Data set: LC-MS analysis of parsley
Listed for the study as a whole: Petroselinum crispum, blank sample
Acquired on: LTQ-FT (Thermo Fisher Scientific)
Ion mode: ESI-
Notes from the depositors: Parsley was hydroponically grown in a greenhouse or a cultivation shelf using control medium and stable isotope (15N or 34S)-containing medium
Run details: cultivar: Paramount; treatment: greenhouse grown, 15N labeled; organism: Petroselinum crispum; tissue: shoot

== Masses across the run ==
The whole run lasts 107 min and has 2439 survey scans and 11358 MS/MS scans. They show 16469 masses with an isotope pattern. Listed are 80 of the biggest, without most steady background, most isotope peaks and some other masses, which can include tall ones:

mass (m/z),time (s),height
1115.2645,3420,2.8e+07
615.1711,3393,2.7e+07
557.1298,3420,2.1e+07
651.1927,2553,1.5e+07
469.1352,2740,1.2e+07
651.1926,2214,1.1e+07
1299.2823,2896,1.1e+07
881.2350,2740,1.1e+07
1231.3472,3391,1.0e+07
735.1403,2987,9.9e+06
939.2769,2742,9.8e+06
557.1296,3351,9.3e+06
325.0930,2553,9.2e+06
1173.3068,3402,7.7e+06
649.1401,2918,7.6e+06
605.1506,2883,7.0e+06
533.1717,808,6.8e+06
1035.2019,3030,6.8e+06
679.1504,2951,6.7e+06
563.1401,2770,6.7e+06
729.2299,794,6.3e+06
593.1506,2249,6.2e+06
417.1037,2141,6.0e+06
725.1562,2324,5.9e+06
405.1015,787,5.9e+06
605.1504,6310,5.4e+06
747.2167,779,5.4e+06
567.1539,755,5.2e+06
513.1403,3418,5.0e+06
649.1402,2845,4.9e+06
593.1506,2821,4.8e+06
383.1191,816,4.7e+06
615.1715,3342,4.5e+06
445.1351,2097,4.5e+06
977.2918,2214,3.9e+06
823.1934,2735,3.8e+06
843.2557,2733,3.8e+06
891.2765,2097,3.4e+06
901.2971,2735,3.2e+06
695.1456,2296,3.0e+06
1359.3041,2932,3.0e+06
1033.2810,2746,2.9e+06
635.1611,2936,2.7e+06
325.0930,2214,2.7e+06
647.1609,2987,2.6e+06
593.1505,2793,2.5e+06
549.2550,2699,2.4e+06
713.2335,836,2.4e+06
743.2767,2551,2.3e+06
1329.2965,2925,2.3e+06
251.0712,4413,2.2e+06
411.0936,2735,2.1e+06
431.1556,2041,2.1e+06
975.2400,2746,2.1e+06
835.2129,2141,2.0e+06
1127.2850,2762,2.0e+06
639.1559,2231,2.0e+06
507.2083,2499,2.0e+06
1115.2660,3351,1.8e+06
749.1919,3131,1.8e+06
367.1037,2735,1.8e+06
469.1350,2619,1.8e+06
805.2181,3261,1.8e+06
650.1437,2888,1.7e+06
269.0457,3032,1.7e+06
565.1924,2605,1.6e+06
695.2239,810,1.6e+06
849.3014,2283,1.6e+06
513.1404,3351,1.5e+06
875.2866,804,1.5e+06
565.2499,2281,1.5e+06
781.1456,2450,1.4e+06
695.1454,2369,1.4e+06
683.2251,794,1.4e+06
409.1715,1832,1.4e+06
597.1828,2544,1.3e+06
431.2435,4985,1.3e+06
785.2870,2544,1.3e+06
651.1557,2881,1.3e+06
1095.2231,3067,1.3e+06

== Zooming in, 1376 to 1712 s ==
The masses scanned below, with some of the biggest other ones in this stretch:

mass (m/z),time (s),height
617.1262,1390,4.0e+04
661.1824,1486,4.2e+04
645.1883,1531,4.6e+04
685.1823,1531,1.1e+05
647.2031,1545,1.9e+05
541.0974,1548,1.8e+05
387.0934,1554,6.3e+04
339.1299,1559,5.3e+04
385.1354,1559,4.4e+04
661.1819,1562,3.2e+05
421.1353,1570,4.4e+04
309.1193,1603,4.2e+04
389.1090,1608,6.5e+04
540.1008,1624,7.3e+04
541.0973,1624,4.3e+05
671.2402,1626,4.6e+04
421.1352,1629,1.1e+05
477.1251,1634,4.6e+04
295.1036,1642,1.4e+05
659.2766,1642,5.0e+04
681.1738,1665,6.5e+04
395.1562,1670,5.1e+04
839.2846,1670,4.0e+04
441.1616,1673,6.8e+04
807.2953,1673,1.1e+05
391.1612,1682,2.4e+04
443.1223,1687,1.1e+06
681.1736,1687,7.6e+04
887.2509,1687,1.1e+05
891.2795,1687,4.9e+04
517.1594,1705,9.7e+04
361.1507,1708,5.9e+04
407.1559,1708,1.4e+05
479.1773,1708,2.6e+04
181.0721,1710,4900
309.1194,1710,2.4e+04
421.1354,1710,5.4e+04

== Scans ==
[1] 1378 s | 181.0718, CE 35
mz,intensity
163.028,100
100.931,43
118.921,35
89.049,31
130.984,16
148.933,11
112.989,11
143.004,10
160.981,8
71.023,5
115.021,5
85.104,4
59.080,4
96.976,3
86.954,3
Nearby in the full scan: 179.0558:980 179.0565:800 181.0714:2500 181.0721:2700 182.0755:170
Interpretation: Tentative composition C6H13O6-. Some main peaks are unassigned, so the spectrum may be mixed. The spectrum may be mixed.

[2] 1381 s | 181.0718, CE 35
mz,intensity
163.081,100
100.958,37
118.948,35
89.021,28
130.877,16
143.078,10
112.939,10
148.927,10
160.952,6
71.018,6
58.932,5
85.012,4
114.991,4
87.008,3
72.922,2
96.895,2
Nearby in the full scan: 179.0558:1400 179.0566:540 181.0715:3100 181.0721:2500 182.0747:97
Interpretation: Ion C6H13O6-, likely [M-H]- of C6H14O6; structure open. Some main peaks are unassigned, so the spectrum may be mixed.

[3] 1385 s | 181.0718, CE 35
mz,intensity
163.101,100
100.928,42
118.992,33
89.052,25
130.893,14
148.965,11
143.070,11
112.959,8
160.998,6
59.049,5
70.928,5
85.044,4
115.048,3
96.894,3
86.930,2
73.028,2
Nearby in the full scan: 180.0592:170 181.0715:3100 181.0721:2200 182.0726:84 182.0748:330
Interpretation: Tentative composition C6H13O6-. A better scan would help confirm this. Some main peaks are unassigned, so the spectrum may be mixed.

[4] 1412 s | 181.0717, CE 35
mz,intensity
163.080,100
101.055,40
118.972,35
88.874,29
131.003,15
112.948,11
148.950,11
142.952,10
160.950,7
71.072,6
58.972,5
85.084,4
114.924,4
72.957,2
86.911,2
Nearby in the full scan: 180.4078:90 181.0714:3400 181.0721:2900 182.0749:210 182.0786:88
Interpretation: Tentative composition C6H13O6-. Some main peaks are unassigned, so the spectrum may be mixed.

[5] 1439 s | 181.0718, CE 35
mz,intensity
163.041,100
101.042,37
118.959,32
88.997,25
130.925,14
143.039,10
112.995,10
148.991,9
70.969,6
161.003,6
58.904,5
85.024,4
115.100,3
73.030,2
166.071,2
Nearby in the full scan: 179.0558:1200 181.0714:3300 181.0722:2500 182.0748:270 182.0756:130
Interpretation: Tentative composition C6H13O6-. A better scan would help confirm this. Some main peaks are unassigned, so the spectrum may be mixed.

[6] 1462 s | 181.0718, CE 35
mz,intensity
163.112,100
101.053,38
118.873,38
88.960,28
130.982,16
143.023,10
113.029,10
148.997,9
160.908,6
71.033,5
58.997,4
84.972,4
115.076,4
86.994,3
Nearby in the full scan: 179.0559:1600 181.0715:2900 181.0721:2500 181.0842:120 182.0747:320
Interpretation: Tentative composition C6H13O6-. A better scan would help confirm this. Some main peaks are unassigned, so the spectrum may be mixed. The spectrum may be mixed.

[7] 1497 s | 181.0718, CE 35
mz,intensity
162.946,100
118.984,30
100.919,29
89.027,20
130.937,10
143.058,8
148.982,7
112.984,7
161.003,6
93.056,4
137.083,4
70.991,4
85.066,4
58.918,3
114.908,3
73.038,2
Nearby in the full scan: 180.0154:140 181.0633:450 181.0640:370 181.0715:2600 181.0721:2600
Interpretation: Tentative composition C6H13O6-. A better scan would help confirm this. Some main peaks are unassigned, so the spectrum may be mixed. The spectrum may be mixed.

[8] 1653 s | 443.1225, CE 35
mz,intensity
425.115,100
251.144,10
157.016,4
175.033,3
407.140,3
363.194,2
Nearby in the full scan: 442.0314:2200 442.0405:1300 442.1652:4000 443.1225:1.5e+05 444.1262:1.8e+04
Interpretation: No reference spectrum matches. Formula candidates: C23H21F2N2O3S- 0.45.

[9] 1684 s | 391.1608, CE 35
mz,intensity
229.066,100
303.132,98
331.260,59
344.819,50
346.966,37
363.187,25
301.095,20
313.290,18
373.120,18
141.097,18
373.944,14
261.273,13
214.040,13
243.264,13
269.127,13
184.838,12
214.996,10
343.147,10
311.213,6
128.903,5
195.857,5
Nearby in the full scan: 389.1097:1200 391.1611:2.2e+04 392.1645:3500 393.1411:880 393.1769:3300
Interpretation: Ion formula C17H27O10-; adduct and structure open. Another ion of the same compound would help confirm this. Some main peaks are unassigned, so the spectrum may be mixed.

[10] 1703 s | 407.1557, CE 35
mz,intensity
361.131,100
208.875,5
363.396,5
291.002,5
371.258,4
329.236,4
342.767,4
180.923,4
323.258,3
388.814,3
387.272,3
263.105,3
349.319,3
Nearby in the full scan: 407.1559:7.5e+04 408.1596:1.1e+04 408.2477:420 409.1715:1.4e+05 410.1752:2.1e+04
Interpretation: Tentative composition C17H27O11-. A better scan would help confirm this. Some main peaks are unassigned, so the spectrum may be mixed.

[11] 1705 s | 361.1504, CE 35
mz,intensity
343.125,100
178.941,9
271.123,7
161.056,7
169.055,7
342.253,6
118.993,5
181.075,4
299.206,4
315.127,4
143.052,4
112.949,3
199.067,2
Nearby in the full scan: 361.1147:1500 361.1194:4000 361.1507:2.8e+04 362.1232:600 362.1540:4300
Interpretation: Tentative composition C16H25O9-. Another ion of the same compound would help confirm this. Some main peaks are unassigned, so the spectrum may be mixed.

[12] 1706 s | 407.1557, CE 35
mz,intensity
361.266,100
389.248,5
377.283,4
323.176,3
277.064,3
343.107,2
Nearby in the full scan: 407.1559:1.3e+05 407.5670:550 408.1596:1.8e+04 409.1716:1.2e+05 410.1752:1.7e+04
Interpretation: Tentative composition C17H27O11-. A better scan would help confirm this. Some main peaks are unassigned, so the spectrum may be mixed.

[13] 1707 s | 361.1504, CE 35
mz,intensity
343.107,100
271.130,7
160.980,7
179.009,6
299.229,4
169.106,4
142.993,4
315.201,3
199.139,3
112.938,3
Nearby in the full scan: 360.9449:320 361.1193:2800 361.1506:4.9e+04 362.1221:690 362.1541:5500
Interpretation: Tentative composition C16H25O9-. Another ion of the same compound would help confirm this. Some main peaks are unassigned, so the spectrum may be mixed.

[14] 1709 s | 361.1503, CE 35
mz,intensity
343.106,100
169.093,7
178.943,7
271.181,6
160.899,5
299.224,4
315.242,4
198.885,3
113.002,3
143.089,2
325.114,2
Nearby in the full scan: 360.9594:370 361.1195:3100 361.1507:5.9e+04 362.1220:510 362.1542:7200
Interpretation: Tentative composition C16H25O9-. Another ion of the same compound would help confirm this. Some main peaks are unassigned, so the spectrum may be mixed.

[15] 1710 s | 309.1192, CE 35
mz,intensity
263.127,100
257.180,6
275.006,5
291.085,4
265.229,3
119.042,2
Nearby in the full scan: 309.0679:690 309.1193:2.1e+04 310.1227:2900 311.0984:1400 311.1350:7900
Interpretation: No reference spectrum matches. Formula candidates: C13H17N4O5- 0.08.

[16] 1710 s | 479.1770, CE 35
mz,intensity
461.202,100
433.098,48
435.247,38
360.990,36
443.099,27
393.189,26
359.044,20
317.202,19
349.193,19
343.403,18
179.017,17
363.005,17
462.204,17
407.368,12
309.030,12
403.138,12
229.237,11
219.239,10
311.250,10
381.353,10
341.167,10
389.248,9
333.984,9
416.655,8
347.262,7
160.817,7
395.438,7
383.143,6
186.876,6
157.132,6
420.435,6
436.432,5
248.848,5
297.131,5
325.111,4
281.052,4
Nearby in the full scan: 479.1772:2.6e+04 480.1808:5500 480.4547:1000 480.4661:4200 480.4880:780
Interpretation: Tentative composition C20H31O13-. Another ion of the same compound would help confirm this. Some main peaks are unassigned, so the spectrum may be mixed.

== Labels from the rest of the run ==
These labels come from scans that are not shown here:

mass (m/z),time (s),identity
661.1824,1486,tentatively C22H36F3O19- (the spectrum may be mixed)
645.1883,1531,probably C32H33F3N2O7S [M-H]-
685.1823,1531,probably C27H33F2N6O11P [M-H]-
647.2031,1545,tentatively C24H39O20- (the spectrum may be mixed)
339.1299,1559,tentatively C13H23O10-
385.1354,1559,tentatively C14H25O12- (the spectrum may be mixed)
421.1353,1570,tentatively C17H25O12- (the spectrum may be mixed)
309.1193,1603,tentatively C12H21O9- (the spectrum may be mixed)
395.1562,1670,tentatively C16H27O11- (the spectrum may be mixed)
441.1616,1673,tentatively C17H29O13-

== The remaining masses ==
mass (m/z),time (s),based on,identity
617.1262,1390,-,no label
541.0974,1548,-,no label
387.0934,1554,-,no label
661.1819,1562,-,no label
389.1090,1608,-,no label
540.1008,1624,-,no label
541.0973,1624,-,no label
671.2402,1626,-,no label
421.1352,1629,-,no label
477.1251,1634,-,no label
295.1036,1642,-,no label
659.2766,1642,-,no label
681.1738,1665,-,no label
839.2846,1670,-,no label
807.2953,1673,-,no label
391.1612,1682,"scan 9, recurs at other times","probably C17H27O10- (the spectrum may be mixed) (perhaps background, or a peak's tail)"
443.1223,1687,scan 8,no label
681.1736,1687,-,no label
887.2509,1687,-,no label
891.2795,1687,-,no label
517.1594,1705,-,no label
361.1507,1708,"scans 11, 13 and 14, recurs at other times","tentatively C16H25O9- (the spectrum may be mixed) (perhaps background, or a peak's tail)"
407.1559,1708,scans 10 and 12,tentatively C17H27O11- (the spectrum may be mixed)
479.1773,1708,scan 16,tentatively C20H31O13- (the spectrum may be mixed)
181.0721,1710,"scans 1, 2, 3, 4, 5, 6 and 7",probably C6H14O6 [M-H]- (the spectrum may be mixed)
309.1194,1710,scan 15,no label
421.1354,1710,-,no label